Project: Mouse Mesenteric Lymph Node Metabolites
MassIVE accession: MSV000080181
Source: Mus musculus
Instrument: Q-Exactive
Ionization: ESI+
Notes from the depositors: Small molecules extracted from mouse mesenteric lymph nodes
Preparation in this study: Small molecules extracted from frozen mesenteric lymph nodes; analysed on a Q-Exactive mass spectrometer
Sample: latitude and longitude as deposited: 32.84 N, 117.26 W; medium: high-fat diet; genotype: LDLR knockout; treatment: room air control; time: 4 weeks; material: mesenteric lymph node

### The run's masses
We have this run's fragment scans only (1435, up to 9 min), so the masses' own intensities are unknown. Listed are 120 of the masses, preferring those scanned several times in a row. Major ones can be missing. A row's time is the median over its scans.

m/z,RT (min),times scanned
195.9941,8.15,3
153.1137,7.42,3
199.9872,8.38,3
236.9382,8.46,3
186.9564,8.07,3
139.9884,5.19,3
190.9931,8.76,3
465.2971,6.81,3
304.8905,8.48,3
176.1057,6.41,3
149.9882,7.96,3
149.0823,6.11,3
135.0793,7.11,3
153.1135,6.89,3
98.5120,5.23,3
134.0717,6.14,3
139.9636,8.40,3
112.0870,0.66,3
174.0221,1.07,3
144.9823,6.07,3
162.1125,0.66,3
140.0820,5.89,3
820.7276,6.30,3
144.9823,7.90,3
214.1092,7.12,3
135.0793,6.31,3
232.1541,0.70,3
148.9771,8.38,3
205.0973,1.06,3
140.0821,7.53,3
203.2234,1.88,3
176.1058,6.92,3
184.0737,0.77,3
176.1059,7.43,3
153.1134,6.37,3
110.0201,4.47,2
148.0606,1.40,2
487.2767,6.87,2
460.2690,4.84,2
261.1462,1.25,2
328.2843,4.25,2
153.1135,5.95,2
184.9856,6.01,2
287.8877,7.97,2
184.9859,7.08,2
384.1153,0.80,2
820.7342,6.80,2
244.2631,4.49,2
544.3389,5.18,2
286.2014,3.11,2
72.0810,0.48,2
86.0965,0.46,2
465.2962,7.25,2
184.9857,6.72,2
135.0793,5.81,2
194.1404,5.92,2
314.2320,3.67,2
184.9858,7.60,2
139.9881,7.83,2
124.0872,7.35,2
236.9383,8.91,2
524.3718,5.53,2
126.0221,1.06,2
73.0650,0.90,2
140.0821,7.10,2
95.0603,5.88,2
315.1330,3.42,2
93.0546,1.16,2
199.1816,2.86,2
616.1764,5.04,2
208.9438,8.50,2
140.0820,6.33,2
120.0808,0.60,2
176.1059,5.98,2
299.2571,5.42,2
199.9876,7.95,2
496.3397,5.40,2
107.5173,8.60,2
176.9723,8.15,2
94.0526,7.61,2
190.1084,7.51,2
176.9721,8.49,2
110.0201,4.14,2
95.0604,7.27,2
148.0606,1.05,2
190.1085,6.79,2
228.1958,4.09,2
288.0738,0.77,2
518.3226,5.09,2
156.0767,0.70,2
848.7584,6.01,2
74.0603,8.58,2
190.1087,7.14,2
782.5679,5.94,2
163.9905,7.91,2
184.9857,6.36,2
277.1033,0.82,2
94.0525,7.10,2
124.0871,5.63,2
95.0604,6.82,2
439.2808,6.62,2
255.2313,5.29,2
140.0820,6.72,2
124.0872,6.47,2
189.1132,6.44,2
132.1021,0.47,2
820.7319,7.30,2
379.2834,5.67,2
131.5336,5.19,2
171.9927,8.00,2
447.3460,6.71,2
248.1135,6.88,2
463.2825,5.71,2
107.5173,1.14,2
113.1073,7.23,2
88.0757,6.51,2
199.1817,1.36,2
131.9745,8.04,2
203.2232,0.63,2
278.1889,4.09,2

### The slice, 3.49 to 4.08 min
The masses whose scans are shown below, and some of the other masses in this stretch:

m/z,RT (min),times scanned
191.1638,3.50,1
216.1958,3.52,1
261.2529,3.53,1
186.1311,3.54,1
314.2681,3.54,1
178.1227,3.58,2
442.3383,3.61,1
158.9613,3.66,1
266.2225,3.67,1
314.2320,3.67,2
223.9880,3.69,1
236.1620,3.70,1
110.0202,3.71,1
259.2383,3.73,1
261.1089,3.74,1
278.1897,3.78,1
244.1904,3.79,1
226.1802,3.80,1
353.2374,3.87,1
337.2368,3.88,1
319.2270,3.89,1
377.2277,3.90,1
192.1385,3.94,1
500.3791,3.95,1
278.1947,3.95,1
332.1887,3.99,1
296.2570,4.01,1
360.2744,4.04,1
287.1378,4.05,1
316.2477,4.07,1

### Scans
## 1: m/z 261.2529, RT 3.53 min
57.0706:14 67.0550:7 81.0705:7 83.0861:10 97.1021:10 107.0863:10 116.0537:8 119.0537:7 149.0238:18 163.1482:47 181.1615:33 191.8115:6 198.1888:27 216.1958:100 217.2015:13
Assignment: Neutral losses: C2H7N to 216.1958. Small ions: 57.0706 C4H9+.

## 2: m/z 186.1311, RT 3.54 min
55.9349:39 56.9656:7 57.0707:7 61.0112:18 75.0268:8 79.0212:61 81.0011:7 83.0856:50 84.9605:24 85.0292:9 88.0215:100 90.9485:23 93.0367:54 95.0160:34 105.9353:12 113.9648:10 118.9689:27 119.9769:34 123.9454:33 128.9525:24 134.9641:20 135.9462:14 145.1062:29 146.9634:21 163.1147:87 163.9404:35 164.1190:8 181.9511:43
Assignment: Best ion formula, uncertain: C10H20NS+. Much of the strong signal is not assigned to this ion.

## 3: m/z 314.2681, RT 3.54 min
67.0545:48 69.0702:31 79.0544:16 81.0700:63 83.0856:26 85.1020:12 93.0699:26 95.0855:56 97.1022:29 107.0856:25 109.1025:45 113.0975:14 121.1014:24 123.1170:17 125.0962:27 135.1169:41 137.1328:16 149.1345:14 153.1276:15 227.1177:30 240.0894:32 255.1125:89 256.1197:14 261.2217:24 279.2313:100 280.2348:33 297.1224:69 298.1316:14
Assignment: The ion is C18H36NO3+. A better scan would help confirm this. (p = 0.96).
Peak assignments:
  67.0545 C5H7+
  69.0702 C5H9+
  79.0544 C6H7+
  81.0700 C6H9+
  83.0856 C6H11+
  85.1020 C6H13+
  93.0699 C7H9+
  95.0855 C7H11+
  97.1022 C7H13+
  107.0856 C8H11+
  121.1014 C9H13+
  123.1170 C9H15+ (C9H21NO3 lost)
  125.0962 C8H13O+ (C10H23NO2 lost)
  135.1169 C10H15+
  137.1328 C10H17+ (C8H19NO3 lost)
  153.1276 C10H17O+ (C8H19NO2 lost)
  261.2217 C18H29O+ (2 H2O + NH3 lost)
  279.2313 C18H31O2+ (H2O + NH3 lost)

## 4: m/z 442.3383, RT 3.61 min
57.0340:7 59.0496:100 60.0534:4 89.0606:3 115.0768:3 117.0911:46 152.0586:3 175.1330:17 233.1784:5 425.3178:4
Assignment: Likely PPG (7), CC(O)COC(C)COC(C)COC(C)COC(C)COC(C)COC(C)CO (C21H44O8, [M+NH4]+). (p = 0.86). Class: Organooxygen compounds.
Candidates for C21H44O8 [M+NH4]+, with the chance of each:
  PPG (7), CC(O)COC(C)COC(C)COC(C)COC(C)COC(C)COC(C)CO, p=86%
  CC(O)COCC(C)OCC(C)OCC(C)OCC(C)OCC(C)OCC(C)O, p=3%
  other, p=11%
Peak assignments:
  57.0340 C3H5O+
  59.0496 C3H7O+
  117.0911 C6H13O2+
  175.1330 C9H19O3+

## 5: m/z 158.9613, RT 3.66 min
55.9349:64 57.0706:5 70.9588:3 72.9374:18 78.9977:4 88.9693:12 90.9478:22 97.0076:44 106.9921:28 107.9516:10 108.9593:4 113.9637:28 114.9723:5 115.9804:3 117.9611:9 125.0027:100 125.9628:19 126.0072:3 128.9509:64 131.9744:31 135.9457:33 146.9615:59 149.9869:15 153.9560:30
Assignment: Reads as salt cluster ion. (p = 0.80)

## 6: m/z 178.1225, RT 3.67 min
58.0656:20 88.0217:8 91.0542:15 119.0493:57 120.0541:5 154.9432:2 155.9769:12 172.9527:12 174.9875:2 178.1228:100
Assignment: The ion is C11H16NO+. A better scan would help confirm this. (p = 0.96).
Candidates for C11H16NO [M]+, with the chance of each:
  trimethyl(phenacyl)azanium, C[N+](C)(C)CC(=O)c1ccccc1, p=20%
  (3-formylphenyl)methyl-trimethylazanium, C[N+](C)(C)Cc1cccc(C=O)c1, p=16%
  (2-formylphenyl)methyl-trimethylazanium, C[N+](C)(C)Cc1ccccc1C=O, p=15%
  (4-formylphenyl)methyl-trimethylazanium, C[N+](C)(C)Cc1ccc(C=O)cc1, p=3%
  other, p=46%
Peak assignments:
  58.0656 C3H8N+ (C8H8O lost)
  91.0542 C7H7+ (C4H9NO lost)
  119.0493 C8H7O+ (C3H9N lost)
  178.1228 C11H16NO+ (precursor)

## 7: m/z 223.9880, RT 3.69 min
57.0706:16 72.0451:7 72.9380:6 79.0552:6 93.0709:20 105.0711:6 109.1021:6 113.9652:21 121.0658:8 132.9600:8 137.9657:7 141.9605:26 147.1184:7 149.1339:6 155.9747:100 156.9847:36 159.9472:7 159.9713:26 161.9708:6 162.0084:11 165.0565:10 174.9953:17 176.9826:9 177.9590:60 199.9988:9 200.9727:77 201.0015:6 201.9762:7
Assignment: Reads as inorganic or metal-containing ion. (p = 0.80)

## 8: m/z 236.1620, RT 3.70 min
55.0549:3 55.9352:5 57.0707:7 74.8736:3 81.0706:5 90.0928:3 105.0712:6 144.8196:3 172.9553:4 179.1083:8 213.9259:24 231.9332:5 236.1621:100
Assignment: Reads as inorganic or metal-containing ion. A better scan would help confirm this. (p = 0.77)

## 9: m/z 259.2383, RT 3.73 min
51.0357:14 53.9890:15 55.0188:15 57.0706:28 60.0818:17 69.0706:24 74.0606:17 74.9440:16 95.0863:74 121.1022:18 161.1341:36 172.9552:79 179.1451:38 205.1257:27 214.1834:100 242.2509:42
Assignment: Small ions: 74.0606 C3H8NO+, 69.0706 C5H9+, 60.0818 C3H10N+, 57.0706 C4H9+, 55.0188 C3H3O+.

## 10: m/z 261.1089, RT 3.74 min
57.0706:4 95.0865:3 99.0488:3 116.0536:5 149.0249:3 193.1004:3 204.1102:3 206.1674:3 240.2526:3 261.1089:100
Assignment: Best ion formula, uncertain: C13H18NaO4+. This ion alone may not settle the call.

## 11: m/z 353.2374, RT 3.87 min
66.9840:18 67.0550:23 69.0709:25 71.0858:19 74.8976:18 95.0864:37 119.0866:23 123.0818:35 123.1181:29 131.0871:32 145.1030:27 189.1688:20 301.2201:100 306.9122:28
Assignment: Small ions: 123.1181 C9H15+, 119.0866 C9H11+, 95.0864 C7H11+, 71.0858 C5H11+, 69.0709 C5H9+, 67.0550 C5H7+.

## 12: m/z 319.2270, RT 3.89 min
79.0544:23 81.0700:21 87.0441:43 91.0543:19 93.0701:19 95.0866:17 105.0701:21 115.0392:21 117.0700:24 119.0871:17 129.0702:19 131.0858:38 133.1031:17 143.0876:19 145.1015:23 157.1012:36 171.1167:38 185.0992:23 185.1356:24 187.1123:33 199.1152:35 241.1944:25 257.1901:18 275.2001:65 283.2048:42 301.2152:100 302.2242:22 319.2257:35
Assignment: The ion is C20H31O3+. A better scan would help confirm this. (p = 0.98).
Peak assignments:
  79.0544 C6H7+
  81.0700 C6H9+
  87.0441 C4H7O2+
  91.0543 C7H7+
  93.0701 C7H9+
  95.0866 C7H11+
  105.0701 C8H9+
  115.0392 C5H7O3+
  117.0700 C9H9+
  129.0702 C10H9+ (C10H22O3 lost)
  131.0858 C10H11+ (C10H20O3 lost)
  145.1015 C11H13+ (C9H18O3 lost)
  157.1012 C12H13+ (C8H18O3 lost)
  171.1167 C13H15+ (C7H16O3 lost)
  187.1123 C13H15O+ (C7H16O2 lost)
  241.1944 C18H25+ (C2H6O3 lost)
  257.1901 C18H25O+ (C2H6O2 lost)
  275.2001 C18H27O2+ (C2H4O lost)
  283.2048 C20H27O+ (2 H2O lost)
  301.2152 C20H29O2+ (H2O lost)
  302.2242 C20H30O2+•
  319.2257 C20H31O3+ (precursor)

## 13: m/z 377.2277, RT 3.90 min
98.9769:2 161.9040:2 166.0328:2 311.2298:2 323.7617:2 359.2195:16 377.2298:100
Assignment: Ion C20H34NaO5+, likely [M+Na]+ of C20H34O5; structure open. A better scan would help confirm this. (p = 0.71).
Candidates for C20H34O5 [M+Na]+, with the chance of each:
  dinoprost, CCCCCC(O)C=CC1C(O)CC(O)C1CC=CCCCC(=O)O, p=10%
  PGD1, CCCCCC(O)C=CC1C(=O)CC(O)C1CCCCCCC(=O)O, p=3%
  other, p=87%
Peak assignments:
  359.2195 C20H32NaO4+ (H2O lost)
  377.2298 C20H34NaO5+ (precursor)

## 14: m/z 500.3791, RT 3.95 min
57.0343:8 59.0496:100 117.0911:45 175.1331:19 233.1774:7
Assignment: Likely PPG (8), CC(O)COC(C)COC(C)COC(C)COC(C)COC(C)COC(C)COC(C)CO (C24H50O9, [M+NH4]+). (p = 0.72). Class: Organooxygen compounds.
Candidates for C24H50O9 [M+NH4]+, with the chance of each:
  PPG (8), CC(O)COC(C)COC(C)COC(C)COC(C)COC(C)COC(C)COC(C)CO, p=72%
  CC(O)COC(C)COC(C)COC(C)COCC(C)OCC(C)OCC(C)OCC(C)O, p=6%
  other, p=22%
Peak assignments:
  57.0343 C3H5O+
  59.0496 C3H7O+
  117.0911 C6H13O2+
  175.1331 C9H19O3+

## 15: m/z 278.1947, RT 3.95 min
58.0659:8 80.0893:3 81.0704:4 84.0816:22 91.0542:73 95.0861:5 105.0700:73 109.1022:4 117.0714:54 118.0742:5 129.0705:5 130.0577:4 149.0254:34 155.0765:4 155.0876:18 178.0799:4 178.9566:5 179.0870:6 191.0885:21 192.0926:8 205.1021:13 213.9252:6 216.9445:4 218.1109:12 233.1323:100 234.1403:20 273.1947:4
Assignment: Small ions: 105.0700 C8H9+, 91.0542 C7H7+, 84.0816 C5H10N+, 58.0659 C3H8N+. Often a marker: 91.0542 (benzyl or tropylium), 84.0816 (lysine or pipecolate immonium); isomers are possible.

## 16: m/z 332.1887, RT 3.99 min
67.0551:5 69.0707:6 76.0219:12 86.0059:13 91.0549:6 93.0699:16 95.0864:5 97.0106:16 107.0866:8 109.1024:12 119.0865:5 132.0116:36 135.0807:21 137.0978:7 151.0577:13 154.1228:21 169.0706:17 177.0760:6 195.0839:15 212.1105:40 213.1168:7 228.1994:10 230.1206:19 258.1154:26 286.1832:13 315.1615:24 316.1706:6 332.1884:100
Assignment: Ion C16H30NO4S+, likely [M+H]+ of C16H29NO4S; structure open. (p = 0.83). Class: Carboxylic acids and derivatives.
Candidates for C16H29NO4S [M+H]+, with the chance of each:
  CCCCOC(=O)CCCCCCCC1NC(C(=O)O)CS1 (in silico), p=15%
  other, p=85%
Peak assignments:
  67.0551 C5H7+
  69.0707 C5H9+
  76.0219 C2H6NS+
  86.0059 C3H4NS+
  91.0549 C7H7+
  93.0699 C7H9+
  95.0864 C7H11+
  97.0106 C5H5S+
  107.0866 C8H11+
  109.1024 C8H13+
  119.0865 C9H11+
  132.0116 C4H6NO2S+
  135.0807 C9H11O+
  151.0577 C9H11S+
  154.1228 C9H16NO+ (C7H14O3S lost)
  212.1105 C11H18NOS+ (C5H12O3 lost)
  230.1206 C11H20NO2S+ (C5H10O2 lost)
  258.1154 C12H20NO3S+ (C4H10O lost)
  286.1832 C15H28NO2S+ (CH2O2 lost)
  315.1615 C16H27O4S+ (NH3 lost)
  332.1884 C16H30NO4S+ (precursor)

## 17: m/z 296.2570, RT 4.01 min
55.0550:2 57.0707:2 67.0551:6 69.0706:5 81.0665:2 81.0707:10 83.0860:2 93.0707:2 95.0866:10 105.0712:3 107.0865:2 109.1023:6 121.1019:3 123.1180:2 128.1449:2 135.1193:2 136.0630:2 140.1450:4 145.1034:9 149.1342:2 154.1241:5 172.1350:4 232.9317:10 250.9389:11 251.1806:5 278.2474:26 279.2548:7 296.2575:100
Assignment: The ion is C18H34NO2+. A better scan would help confirm this. (p = 0.92).
Candidates for C18H33NO2 [M+H]+, with the chance of each:
  18-aminooctadeca-9,12-dienoic acid, NCCCCCC=CCC=CCCCCCCCC(=O)O, p=8%
  CCCCCCC1=NC(CCCCCCCC(=O)O)CC1 (in silico), p=3%
  other, p=89%
Peak assignments:
  55.0550 C4H7+
  57.0707 C4H9+
  67.0551 C5H7+
  69.0706 C5H9+
  81.0707 C6H9+
  83.0860 C6H11+
  93.0707 C7H9+
  95.0866 C7H11+
  105.0712 C8H9+
  107.0865 C8H11+ (C10H23NO2 lost)
  109.1023 C8H13+ (C10H21NO2 lost)
  121.1019 C9H13+ (C9H21NO2 lost)
  123.1180 C9H15+ (C9H19NO2 lost)
  278.2474 C18H32NO+ (H2O lost)
  296.2575 C18H34NO2+ (precursor)

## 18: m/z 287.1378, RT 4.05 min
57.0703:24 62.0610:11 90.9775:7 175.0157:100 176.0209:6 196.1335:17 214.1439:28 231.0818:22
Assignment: Small ions: 62.0610 C2H8NO+, 57.0703 C4H9+.

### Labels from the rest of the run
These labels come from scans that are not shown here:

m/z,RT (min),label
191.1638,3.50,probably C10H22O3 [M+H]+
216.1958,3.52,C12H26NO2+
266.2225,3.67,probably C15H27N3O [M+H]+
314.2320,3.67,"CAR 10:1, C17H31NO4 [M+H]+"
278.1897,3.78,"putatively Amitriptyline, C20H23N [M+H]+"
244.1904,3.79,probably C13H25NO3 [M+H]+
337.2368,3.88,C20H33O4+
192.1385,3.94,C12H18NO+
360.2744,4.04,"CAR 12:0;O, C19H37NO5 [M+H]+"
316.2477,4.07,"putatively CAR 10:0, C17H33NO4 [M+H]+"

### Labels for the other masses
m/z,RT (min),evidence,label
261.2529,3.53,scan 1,not assigned
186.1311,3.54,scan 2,tentatively C10H20NS+ (the spectrum may be mixed)
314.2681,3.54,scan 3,probably C18H36NO3+
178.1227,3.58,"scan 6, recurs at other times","probably C11H16NO+ (perhaps background, or a peak's tail)"
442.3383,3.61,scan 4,"likely PPG (7), C21H44O8 [M+NH4]+, usually a lab contaminant"
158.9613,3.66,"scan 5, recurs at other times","probably a salt cluster ion (perhaps background, or a peak's tail)"
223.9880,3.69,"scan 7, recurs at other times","probably an inorganic or metal-containing ion (perhaps background, or a peak's tail)"
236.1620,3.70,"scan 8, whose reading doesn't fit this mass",not assigned
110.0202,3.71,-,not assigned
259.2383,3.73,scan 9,not assigned
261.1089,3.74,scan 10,tentatively C13H18NaO4+
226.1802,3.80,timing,probably [M+H-H2O]+ of the molecule that gives 244.1904 (C13H25NO3)
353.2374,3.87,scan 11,not assigned
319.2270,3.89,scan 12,probably C20H31O3+
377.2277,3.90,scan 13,probably C20H34O5 [M+Na]+
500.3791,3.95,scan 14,"likely PPG (8), C24H50O9 [M+NH4]+, usually a lab contaminant"
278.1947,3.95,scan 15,not assigned
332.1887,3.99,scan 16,probably C16H29NO4S [M+H]+
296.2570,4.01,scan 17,probably C18H34NO2+
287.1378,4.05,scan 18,not assigned

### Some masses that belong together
- At 3.79 min, 2 masses probably come from one molecule, C13H25NO3: 244.1904 [M+H]+ and 226.1802 [M+H-H2O]+.